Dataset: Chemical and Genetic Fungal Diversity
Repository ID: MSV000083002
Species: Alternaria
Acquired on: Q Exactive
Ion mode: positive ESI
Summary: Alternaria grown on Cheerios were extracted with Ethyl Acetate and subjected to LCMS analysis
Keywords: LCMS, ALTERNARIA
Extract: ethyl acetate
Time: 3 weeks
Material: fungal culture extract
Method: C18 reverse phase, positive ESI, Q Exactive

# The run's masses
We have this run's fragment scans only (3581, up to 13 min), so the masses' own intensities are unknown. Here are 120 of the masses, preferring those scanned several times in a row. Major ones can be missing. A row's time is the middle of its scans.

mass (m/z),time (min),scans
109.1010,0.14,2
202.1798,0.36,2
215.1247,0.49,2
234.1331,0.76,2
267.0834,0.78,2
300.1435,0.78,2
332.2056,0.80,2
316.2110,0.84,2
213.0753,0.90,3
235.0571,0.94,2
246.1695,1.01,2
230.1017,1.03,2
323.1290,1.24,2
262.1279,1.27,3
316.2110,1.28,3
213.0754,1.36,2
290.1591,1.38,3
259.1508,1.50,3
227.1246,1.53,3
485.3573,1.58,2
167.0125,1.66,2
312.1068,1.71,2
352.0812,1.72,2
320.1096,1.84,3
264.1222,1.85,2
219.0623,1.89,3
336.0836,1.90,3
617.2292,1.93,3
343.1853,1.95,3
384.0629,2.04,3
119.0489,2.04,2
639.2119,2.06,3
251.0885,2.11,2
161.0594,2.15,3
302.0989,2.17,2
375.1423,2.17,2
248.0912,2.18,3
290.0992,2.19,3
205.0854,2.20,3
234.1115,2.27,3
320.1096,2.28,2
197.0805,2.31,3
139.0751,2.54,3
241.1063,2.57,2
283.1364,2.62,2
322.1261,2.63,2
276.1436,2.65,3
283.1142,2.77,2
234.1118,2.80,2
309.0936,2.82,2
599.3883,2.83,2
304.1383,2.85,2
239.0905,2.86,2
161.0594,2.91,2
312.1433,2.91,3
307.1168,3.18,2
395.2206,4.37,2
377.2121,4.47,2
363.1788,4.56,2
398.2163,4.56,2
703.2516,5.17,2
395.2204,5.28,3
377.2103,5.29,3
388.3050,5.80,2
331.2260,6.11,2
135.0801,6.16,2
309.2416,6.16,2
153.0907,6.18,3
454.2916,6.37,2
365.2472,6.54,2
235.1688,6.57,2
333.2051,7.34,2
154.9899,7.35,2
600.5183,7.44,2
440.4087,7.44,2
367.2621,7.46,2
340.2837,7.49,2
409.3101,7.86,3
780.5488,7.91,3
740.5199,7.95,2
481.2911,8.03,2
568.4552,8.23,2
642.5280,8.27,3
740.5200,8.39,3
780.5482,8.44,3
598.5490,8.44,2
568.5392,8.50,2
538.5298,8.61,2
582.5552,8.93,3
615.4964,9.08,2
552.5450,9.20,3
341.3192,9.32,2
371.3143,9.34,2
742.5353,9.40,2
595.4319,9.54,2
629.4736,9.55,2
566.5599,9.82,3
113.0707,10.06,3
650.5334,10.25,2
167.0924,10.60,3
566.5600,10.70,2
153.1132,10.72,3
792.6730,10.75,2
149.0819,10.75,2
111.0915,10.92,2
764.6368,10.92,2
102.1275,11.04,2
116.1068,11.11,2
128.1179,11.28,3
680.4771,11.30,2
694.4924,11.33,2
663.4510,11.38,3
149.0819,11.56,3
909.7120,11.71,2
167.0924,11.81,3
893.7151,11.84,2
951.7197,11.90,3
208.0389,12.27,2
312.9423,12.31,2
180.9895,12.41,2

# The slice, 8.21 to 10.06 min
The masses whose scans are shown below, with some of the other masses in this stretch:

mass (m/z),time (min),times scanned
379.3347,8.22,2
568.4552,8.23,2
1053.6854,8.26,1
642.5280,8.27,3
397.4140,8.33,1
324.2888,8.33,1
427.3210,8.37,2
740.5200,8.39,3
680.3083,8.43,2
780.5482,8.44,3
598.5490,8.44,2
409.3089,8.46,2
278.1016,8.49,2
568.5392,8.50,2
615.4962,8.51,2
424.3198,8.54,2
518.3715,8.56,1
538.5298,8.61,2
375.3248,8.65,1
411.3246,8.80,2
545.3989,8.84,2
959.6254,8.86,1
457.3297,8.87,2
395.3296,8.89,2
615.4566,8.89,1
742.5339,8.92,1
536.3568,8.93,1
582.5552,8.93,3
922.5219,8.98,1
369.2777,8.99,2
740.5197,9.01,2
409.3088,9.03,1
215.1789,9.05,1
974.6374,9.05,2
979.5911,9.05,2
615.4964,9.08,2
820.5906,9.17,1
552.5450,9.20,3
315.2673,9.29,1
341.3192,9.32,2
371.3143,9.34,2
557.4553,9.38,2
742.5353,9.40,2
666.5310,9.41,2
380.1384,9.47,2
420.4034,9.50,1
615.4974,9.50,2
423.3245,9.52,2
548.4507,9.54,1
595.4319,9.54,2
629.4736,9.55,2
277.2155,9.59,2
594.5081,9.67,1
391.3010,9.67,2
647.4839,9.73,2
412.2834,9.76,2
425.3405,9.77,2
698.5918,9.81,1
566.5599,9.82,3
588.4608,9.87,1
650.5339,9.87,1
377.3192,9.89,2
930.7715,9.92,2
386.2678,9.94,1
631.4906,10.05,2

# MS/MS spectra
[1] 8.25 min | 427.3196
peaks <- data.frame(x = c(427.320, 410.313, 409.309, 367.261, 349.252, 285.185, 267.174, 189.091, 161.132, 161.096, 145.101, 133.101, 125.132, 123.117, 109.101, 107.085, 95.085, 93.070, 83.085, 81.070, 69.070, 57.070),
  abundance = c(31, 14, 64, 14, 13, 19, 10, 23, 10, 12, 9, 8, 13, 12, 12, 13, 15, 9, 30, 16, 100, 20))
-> Ion C28H43O3+, likely [M+H]+ of C28H42O3; structure open. Confidence 0.81. Likely class: Steroids and steroid derivatives.
Peaks: 57.070 C4H9+; 69.070 C5H9+; 81.070 C6H9+; 83.085 C6H11+; 93.070 C7H9+; 95.085 C7H11+; 107.085 C8H11+; 109.101 C8H13+; 123.117 C9H15+; 125.132 C9H17+; 133.101 C10H13+; 145.101 C11H13+; 161.096 C11H13O+; 161.132 C12H17+; 189.091 C12H13O2+; 267.174 C19H23O+; 285.185 C19H25O2+; 349.252 C25H33O+; 367.261 C25H35O2+ (C3H8O lost); 409.309 C28H41O2+ (H2O lost); 427.320 C28H43O3+ (precursor)
Candidates for C28H42O3 [M+H]+, with the chance of each: 5,8-Epidioxyergosta-6,9(11),22-trien-3-ol, CC(C)C(C)C=CC(C)C1CCC2C34C=CC5(CC(O)CCC5(C)C3=CCC12C)OO4 (0.07); CC(C)C(C)C=CC(C)C1CCC2C3C(=O)C4OC45CC(O)CCC5(C)C3=CCC12C (0.06); none of these (0.87)

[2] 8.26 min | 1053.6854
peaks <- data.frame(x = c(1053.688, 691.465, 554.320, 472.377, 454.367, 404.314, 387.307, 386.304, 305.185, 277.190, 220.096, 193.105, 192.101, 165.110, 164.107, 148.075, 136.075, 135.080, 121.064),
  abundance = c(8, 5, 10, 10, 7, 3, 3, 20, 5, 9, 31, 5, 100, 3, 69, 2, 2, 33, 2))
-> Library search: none. No confident formula. Fragments with one fitting formula: 164.107 C10H14NO+, 135.080 C9H11O+.

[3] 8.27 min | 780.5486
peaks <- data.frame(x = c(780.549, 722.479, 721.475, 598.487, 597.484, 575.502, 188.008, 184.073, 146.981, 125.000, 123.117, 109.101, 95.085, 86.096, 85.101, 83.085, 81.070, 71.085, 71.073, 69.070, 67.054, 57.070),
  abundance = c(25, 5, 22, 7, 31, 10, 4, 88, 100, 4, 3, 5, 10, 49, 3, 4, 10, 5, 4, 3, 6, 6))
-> Ion C42H80NNaO8P+, likely [M+Na]+ of C42H80NO8P; structure open. Confidence 0.96. Likely class: Glycerophospholipids.
Peaks: 57.070 C4H9+; 67.054 C5H7+; 71.085 C5H11+; 81.070 C6H9+; 86.096 C5H12N+; 95.085 C7H11+; 109.101 C8H13+; 146.981 C2H5NaO4P+; 575.502 C37H67O4+; 721.475 C39H71NaO8P+ (C3H9N lost); 780.549 C42H80NNaO8P+ (precursor)

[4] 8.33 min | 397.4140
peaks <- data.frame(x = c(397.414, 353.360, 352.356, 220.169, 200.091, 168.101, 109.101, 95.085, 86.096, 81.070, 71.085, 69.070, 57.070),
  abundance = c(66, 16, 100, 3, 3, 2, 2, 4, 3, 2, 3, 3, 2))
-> Ion C25H53N2O+, likely [M+H]+ of C25H52N2O; structure open. Confidence 0.85.
Peaks: 352.356 C23H46NO+ (C2H7N lost); 397.414 C25H53N2O+ (precursor)

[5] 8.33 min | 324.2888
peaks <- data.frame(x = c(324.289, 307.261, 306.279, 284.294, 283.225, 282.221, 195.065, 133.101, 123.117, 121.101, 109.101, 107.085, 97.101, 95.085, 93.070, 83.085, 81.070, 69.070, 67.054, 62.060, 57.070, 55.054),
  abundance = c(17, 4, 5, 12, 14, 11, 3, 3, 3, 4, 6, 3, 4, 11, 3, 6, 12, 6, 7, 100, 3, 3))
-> Lipid NAE 18:2 (C20H37NO2, [M+H]+); chains and positions are not fixed. Confidence 0.95.
Peaks: 62.060 C2H8NO+; 67.054 C5H7+; 69.070 C5H9+; 81.070 C6H9+; 83.085 C6H11+; 95.085 C7H11+; 109.101 C8H13+; 306.279 C20H36NO+ (H2O lost); 324.289 C20H38NO2+ (precursor)

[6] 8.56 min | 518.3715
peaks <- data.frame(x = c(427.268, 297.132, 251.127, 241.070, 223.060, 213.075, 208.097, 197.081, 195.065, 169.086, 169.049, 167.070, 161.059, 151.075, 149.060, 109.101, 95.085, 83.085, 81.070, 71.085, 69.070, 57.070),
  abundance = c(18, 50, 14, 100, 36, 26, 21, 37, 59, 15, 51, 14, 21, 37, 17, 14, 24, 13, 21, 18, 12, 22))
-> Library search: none. No confident formula. Fragments with one fitting formula: 169.049 C8H9O4+, 151.075 C9H11O2+, 109.101 C8H13+, 95.085 C7H11+, 83.085 C6H11+, 81.070 C6H9+, 71.085 C5H11+, 69.070 C5H9+, 57.070 C4H9+.

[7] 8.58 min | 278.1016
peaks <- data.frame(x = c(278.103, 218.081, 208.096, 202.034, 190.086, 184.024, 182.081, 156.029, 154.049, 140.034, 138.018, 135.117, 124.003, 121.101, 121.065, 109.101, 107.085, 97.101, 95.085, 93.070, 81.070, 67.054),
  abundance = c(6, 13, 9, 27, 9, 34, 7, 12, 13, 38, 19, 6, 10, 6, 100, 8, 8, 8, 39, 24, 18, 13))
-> Likely MCA17-1, CC=CC=CC=CC(O)=C1C(=O)NC(CC(=O)O)C1=O (C14H15NO5, [M+H]+). Confidence 0.73.
Peaks: 67.054 C5H7+ (piece *C=CC=CC); 81.070 C6H9+; 93.070 C7H9+ (piece *C=CC=CC=CC); 95.085 C7H11+ (piece *C=CC=CC=CC); 107.085 C8H11+; 109.101 C8H13+; 121.065 C8H9O+; 138.018 C6H4NO3+; 140.034 C6H6NO3+; 154.049 C7H8NO3+; 156.029 C6H6NO4+; 182.081 C9H12NO3+ (C5H4O2 lost); 184.024 C7H6NO5+ (piece *C(O)=C1C(=O)NC(CC(=O)O)C1=O); 190.086 C11H12NO2+ (C3H4O3 lost); 208.096 C11H14NO3+ (C3H2O2 lost); 218.081 C12H12NO3+ (piece *C1NC(=O)C(=C(O)C=CC=CC=CC)C1=O); 278.103 C14H16NO5+ (precursor)
Candidates for C14H15NO5 [M+H]+, with the chance of each: MCA17-1, CC=CC=CC=CC(O)=C1C(=O)NC(CC(=O)O)C1=O (0.73); none of these (0.27)

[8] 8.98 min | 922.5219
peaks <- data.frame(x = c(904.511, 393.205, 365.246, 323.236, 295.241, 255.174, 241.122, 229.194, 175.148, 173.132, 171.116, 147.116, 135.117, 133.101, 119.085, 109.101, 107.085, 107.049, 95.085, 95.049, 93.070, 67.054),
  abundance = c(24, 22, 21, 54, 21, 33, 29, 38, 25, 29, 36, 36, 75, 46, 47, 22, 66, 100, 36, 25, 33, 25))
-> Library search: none. No confident formula. Neutral losses: H2O to 904.511. Fragments with one fitting formula: 173.132 C13H17+, 171.116 C13H15+, 147.116 C11H15+, 135.117 C10H15+, 133.101 C10H13+, 119.085 C9H11+, 109.101 C8H13+, 107.085 C8H11+, 107.049 C7H7O+, 95.085 C7H11+, 95.049 C6H7O+, 93.070 C7H9+, 67.054 C5H7+.

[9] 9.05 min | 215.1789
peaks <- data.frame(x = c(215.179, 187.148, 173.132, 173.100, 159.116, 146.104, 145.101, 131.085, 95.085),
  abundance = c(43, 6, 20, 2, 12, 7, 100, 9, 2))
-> Ion formula C16H23+; adduct and structure open. Confidence 1.00.
Peaks: 131.085 C10H11+ (C6H12 lost); 145.101 C11H13+ (C5H10 lost); 159.116 C12H15+ (C4H8 lost); 173.132 C13H17+ (C3H6 lost); 187.148 C14H19+ (C2H4 lost); 215.179 C16H23+ (precursor)

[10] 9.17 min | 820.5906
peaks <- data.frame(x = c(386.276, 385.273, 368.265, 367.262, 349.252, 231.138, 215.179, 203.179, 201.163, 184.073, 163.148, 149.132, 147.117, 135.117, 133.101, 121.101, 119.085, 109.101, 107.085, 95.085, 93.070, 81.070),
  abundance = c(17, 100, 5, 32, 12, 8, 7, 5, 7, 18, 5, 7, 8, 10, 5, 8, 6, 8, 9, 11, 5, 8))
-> Ion C47H82NO10+, likely [M+NH4]+ of C47H78O10; structure open. Confidence 0.92.
Peaks: 81.070 C6H9+; 93.070 C7H9+; 95.085 C7H11+; 107.085 C8H11+; 109.101 C8H13+; 119.085 C9H11+; 133.101 C10H13+; 135.117 C10H15+; 147.117 C11H15+; 149.132 C11H17+; 163.148 C12H19+; 201.163 C15H21+; 203.179 C15H23+; 215.179 C16H23+; 231.138 C15H19O2+; 349.252 C25H33O+; 367.262 C25H35O2+; 385.273 C25H37O3+

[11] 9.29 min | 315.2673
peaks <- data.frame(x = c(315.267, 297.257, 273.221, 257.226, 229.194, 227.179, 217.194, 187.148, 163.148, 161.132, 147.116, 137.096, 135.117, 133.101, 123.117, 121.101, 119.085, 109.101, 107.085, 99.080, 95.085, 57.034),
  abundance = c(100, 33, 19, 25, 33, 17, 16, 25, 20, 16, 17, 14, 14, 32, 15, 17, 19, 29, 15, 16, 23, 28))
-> Ion formula C22H35O+; adduct and structure open. Confidence 0.99.
Peaks: 57.034 C3H5O+; 95.085 C7H11+; 99.080 C6H11O+; 107.085 C8H11+; 109.101 C8H13+; 119.085 C9H11+; 123.117 C9H15+; 133.101 C10H13+; 135.117 C10H15+; 137.096 C9H13O+; 147.116 C11H15+; 161.132 C12H17+; 163.148 C12H19+; 187.148 C14H19+; 217.194 C16H25+ (C6H10O lost); 227.179 C17H23+ (C5H12O lost); 229.194 C17H25+ (C5H10O lost); 257.226 C19H29+ (C3H6O lost); 273.221 C19H29O+ (C3H6 lost); 297.257 C22H33+ (H2O lost); 315.267 C22H35O+ (precursor)
Candidates for C22H34O [M+H]+, with the chance of each: C=CC1(C)CC=C2C(CCC3C(C)(C(=O)CC)CCCC23C)C1 (0.12); none of these (0.88)

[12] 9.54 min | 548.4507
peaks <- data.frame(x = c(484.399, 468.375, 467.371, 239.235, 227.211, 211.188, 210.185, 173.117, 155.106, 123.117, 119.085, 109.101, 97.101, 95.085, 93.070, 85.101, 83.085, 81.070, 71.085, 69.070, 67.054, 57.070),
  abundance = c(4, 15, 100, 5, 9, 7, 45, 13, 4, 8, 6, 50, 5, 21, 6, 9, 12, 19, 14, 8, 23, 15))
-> Ion formula C30H62NO7+; adduct and structure open. Confidence 0.97.
Peaks: 57.070 C4H9+; 67.054 C5H7+; 69.070 C5H9+; 71.085 C5H11+; 81.070 C6H9+; 83.085 C6H11+; 85.101 C6H13+; 93.070 C7H9+; 95.085 C7H11+; 97.101 C7H13+; 109.101 C8H13+; 119.085 C9H11+; 123.117 C9H15+; 155.106 C9H15O2+; 173.117 C9H17O3+; 210.185 C13H24NO+; 239.235 C16H31O+; 467.371 C28H51O5+; 484.399 C28H54NO5+

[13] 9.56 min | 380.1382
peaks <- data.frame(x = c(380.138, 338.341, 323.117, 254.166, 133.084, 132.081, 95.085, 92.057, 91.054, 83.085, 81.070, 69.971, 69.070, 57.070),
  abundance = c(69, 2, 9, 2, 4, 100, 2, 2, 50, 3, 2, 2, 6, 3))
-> Likely Benzomalvin B, CN1C(=O)c2ccccc2-n2c(nc3ccccc3c2=O)C1=Cc1ccccc1 (C24H17N3O2, [M+H]+). Confidence 0.73. Likely class: Pyrimidodiazepines.
Peaks: 91.054 C7H7+ benzyl/tropylium; 132.081 C9H10N+; 323.117 C22H15N2O+ (C2H3NO lost); 380.138 C24H18N3O2+ (precursor)
Candidates for C24H17N3O2 [M+H]+, with the chance of each: Benzomalvin B, CN1C(=O)c2ccccc2-n2c(nc3ccccc3c2=O)C1=Cc1ccccc1 (0.73); none of these (0.27)

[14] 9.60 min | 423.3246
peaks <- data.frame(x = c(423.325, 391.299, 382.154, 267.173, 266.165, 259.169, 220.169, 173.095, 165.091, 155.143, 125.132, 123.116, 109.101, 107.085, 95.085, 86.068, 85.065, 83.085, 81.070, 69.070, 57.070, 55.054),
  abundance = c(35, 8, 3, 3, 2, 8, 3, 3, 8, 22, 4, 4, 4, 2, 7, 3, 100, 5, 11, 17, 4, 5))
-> Ion formula probably C29H43O2+. Confidence 0.72.
Peaks: 55.054 C4H7+; 69.070 C5H9+; 81.070 C6H9+; 83.085 C6H11+; 85.065 C5H9O+; 95.085 C7H11+; 109.101 C8H13+; 155.143 C10H19O+; 165.091 C10H13O2+; 259.169 C17H23O2+; 391.299 C28H39O+ (CH4O lost); 423.325 C29H43O2+ (precursor)

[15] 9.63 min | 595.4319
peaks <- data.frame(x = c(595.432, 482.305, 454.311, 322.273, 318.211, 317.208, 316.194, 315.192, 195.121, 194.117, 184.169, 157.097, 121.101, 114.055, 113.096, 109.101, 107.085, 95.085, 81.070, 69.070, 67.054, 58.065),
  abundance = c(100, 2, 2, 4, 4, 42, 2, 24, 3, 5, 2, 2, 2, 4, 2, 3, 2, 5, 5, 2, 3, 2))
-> Ion formula probably C36H60NaO5+. Confidence 0.64.
Peaks: 67.054 C5H7+; 69.070 C5H9+; 81.070 C6H9+; 95.085 C7H11+; 107.085 C8H11+; 109.101 C8H13+; 113.096 C7H13O+; 315.192 C18H28NaO3+; 317.208 C18H30NaO3+; 595.432 C36H60NaO5+ (precursor)

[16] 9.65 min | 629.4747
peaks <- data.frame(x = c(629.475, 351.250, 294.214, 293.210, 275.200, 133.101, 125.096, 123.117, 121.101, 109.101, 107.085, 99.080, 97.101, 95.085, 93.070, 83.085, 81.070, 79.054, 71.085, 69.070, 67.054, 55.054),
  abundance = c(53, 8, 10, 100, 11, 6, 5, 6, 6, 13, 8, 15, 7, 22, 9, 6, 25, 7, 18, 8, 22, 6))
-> Ion formula probably C39H65O6+. This scan alone may not settle the call. Confidence 0.57.
Peaks: 55.054 C4H7+; 67.054 C5H7+; 69.070 C5H9+; 71.085 C5H11+; 79.054 C6H7+; 81.070 C6H9+; 83.085 C6H11+; 93.070 C7H9+; 95.085 C7H11+; 97.101 C7H13+; 99.080 C6H11O+; 107.085 C8H11+; 109.101 C8H13+; 123.117 C9H15+; 125.096 C8H13O+; 133.101 C10H13+; 275.200 C18H27O2+; 293.210 C18H29O3+; 629.475 C39H65O6+ (precursor)

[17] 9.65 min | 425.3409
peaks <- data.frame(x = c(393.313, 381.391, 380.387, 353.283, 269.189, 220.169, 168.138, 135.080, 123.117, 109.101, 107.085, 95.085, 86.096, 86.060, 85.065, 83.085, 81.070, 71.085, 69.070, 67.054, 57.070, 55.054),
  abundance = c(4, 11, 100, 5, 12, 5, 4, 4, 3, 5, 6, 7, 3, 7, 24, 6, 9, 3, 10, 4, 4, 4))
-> Ion formula C29H45O2+; adduct and structure open. Much of the strong signal is not assigned to this ion.

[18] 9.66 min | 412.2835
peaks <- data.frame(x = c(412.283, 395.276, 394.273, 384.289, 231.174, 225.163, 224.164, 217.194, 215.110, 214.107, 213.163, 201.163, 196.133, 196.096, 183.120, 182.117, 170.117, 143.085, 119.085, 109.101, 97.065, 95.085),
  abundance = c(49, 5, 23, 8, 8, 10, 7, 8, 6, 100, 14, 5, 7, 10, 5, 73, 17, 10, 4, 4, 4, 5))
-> Ion formula C26H38NO3+; adduct and structure open. Confidence 0.99. Likely class: Prenol lipids.
Peaks: 95.085 C7H11+; 97.065 C6H9O+; 109.101 C8H13+; 119.085 C9H11+; 143.085 C11H11+; 170.117 C9H16NO2+; 182.117 C10H16NO2+; 196.096 C10H14NO3+; 196.133 C11H18NO2+; 201.163 C15H21+; 213.163 C16H21+; 217.194 C16H25+; 224.164 C13H22NO2+; 225.163 C17H21+; 231.174 C16H23O+; 384.289 C25H38NO2+ (CO lost); 394.273 C26H36NO2+ (H2O lost); 412.283 C26H38NO3+ (precursor)

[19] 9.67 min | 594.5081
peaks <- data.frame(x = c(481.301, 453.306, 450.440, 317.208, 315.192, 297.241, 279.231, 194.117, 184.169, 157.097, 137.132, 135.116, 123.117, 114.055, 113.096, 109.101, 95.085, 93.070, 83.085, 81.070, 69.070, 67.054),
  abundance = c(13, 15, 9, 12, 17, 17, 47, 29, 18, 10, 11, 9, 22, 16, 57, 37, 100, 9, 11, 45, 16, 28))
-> Ion formula probably C36H68NO5+. Confidence 0.52.
Peaks: 67.054 C5H7+; 69.070 C5H9+; 81.070 C6H9+; 83.085 C6H11+; 93.070 C7H9+; 95.085 C7H11+; 109.101 C8H13+; 113.096 C7H13O+; 123.117 C9H15+; 135.116 C10H15+; 137.132 C10H17+; 184.169 C11H22NO+; 194.117 C11H16NO2+; 279.231 C18H31O2+; 297.241 C18H33O3+

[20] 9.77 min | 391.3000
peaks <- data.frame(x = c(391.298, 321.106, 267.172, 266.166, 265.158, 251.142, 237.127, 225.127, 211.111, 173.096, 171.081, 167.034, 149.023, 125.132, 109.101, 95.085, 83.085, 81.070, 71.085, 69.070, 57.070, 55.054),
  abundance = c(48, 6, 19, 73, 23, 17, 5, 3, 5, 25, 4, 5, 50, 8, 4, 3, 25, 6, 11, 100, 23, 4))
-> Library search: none. No confident formula. Fragments with one fitting formula: 125.132 C9H17+, 83.085 C6H11+, 81.070 C6H9+, 71.085 C5H11+, 69.070 C5H9+, 57.070 C4H9+.

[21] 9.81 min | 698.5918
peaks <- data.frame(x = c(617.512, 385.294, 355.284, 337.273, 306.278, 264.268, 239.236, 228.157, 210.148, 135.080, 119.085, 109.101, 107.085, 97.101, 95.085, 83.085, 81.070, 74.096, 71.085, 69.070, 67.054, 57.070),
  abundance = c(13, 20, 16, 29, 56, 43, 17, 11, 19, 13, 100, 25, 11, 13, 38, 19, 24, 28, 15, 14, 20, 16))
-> Ion C41H80NO7+; neutral C41H79NO7, RDBE 3; structure open.
Peaks: 57.070 C4H9+; 67.054 C5H7+; 69.070 C5H9+; 71.085 C5H11+; 74.096 C4H12N+; 81.070 C6H9+; 83.085 C6H11+; 95.085 C7H11+; 97.101 C7H13+; 107.085 C8H11+; 109.101 C8H13+; 119.085 C9H11+; 135.080 C9H11O+; 210.148 C12H20NO2+; 239.236 C16H31O+; 264.268 C18H34N+; 306.278 C20H36NO+; 337.273 C21H37O3+; 355.284 C21H39O4+; 385.294 C22H41O5+; 617.512 C39H69O5+

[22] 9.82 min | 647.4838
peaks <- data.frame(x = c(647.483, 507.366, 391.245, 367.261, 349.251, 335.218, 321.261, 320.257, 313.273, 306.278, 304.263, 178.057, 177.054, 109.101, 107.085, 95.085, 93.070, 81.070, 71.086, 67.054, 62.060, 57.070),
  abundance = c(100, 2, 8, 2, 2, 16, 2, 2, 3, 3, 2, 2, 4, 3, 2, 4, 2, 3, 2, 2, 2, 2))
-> Ion C37H68NaO7+, likely [M+Na]+ of C37H68O7; structure open. Confidence 0.72.
Peaks: 57.070 C4H9+; 67.054 C5H7+; 71.086 C5H11+; 81.070 C6H9+; 93.070 C7H9+; 95.085 C7H11+; 107.085 C8H11+; 109.101 C8H13+; 177.054 C10H9O3+; 313.273 C19H37O3+; 335.218 C18H32NaO4+; 349.251 C25H33O+; 391.245 C21H36NaO5+; 647.483 C37H68NaO7+ (precursor)

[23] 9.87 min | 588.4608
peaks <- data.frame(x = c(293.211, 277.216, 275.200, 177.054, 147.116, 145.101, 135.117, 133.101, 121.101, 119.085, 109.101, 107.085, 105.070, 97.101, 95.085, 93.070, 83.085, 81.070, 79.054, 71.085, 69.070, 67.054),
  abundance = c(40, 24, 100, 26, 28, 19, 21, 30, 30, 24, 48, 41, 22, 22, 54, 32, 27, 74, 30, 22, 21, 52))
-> Ion formula probably C36H62NO5+. Confidence 0.59.
Peaks: 67.054 C5H7+; 69.070 C5H9+; 71.085 C5H11+; 79.054 C6H7+; 81.070 C6H9+; 83.085 C6H11+; 93.070 C7H9+; 95.085 C7H11+; 97.101 C7H13+; 105.070 C8H9+; 107.085 C8H11+; 109.101 C8H13+; 119.085 C9H11+; 133.101 C10H13+; 135.117 C10H15+; 145.101 C11H13+; 147.116 C11H15+; 177.054 C10H9O3+; 275.200 C18H27O2+; 277.216 C18H29O2+; 293.211 C18H29O3+

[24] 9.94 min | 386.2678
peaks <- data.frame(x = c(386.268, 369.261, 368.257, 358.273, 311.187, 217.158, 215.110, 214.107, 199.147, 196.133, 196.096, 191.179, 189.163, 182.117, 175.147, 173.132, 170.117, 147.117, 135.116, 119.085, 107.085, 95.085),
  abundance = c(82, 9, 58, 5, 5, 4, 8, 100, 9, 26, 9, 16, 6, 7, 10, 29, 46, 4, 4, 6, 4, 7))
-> Ion C24H36NO3+, likely [M+H]+ of C24H35NO3; structure open. Confidence 0.92.
Peaks: 95.085 C7H11+; 119.085 C9H11+; 135.116 C10H15+; 170.117 C9H16NO2+; 173.132 C13H17+; 175.147 C13H19+; 182.117 C10H16NO2+; 189.163 C14H21+; 191.179 C14H23+; 196.096 C10H14NO3+; 196.133 C11H18NO2+; 199.147 C15H19+; 358.273 C23H36NO2+ (CO lost); 368.257 C24H34NO2+ (H2O lost); 386.268 C24H36NO3+ (precursor)

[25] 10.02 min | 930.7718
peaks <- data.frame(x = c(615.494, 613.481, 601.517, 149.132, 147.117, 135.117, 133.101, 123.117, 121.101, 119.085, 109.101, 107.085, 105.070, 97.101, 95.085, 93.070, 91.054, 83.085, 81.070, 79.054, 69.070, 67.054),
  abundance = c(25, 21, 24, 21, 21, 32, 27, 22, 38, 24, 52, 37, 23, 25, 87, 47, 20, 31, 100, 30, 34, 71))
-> Ion C57H104NO8+, likely [M+NH4]+ of C57H100O8; structure open. Confidence 0.87.
Peaks: 67.054 C5H7+; 69.070 C5H9+; 79.054 C6H7+; 81.070 C6H9+; 83.085 C6H11+; 91.054 C7H7+; 93.070 C7H9+; 95.085 C7H11+; 97.101 C7H13+; 105.070 C8H9+; 107.085 C8H11+; 109.101 C8H13+; 119.085 C9H11+; 123.117 C9H15+; 133.101 C10H13+; 135.117 C10H15+; 147.117 C11H15+; 149.132 C11H17+; 601.517 C39H69O4+; 613.481 C39H65O5+

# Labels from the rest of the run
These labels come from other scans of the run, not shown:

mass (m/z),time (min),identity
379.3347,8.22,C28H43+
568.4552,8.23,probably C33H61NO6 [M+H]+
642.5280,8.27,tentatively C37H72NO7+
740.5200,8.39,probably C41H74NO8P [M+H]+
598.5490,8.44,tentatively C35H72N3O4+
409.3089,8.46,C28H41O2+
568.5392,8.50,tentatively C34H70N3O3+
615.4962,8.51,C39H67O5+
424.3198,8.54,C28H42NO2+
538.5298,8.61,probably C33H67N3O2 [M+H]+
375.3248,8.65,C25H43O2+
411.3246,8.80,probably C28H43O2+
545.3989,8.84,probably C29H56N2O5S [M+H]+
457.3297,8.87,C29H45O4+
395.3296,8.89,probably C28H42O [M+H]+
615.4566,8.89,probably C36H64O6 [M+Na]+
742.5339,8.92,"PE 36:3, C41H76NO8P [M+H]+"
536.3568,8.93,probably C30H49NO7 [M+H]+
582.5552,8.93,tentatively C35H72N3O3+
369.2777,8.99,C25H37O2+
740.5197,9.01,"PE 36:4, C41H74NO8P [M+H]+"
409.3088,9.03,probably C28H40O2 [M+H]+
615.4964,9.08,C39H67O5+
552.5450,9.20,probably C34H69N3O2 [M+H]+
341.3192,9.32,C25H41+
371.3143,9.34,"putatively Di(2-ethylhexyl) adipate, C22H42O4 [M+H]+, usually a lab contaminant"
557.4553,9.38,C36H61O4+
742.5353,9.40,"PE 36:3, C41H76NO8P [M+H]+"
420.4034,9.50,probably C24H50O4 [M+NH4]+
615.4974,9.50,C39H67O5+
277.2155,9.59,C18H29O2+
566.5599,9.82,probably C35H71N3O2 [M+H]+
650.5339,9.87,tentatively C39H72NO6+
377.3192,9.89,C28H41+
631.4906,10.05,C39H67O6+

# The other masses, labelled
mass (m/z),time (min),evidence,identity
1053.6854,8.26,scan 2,unlabelled
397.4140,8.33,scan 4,probably C25H52N2O [M+H]+
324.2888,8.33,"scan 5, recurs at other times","NAE 18:2, C20H37NO2 [M+H]+ (perhaps background, or a peak's tail)"
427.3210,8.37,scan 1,probably C28H42O3 [M+H]+
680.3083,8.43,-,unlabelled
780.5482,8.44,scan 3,probably C42H80NO8P [M+Na]+
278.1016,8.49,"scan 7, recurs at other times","likely MCA17-1, C14H15NO5 [M+H]+ (perhaps background, or a peak's tail)"
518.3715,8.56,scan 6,unlabelled
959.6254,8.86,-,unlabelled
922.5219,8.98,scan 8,unlabelled
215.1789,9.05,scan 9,C16H23+
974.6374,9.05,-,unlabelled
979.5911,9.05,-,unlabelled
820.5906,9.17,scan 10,probably C47H78O10 [M+NH4]+
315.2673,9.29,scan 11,C22H35O+
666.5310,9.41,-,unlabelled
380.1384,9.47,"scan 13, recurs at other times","likely Benzomalvin B, C24H17N3O2 [M+H]+ (perhaps background, or a peak's tail)"
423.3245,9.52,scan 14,tentatively C29H43O2+
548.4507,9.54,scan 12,C30H62NO7+
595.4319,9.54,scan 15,tentatively C36H60NaO5+
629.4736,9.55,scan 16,tentatively C39H65O6+
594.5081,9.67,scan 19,tentatively C36H68NO5+
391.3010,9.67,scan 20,unlabelled
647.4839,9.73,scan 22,probably C37H68O7 [M+Na]+
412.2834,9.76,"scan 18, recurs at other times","C26H38NO3+ (perhaps background, or a peak's tail)"
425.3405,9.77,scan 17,probably C29H45O2+ (the spectrum may be mixed)
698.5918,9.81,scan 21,C41H80NO7+
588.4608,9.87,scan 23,tentatively C36H62NO5+
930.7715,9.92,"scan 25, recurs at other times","probably C57H100O8 [M+NH4]+ (perhaps background, or a peak's tail)"
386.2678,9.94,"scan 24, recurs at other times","probably C24H35NO3 [M+H]+ (perhaps background, or a peak's tail)"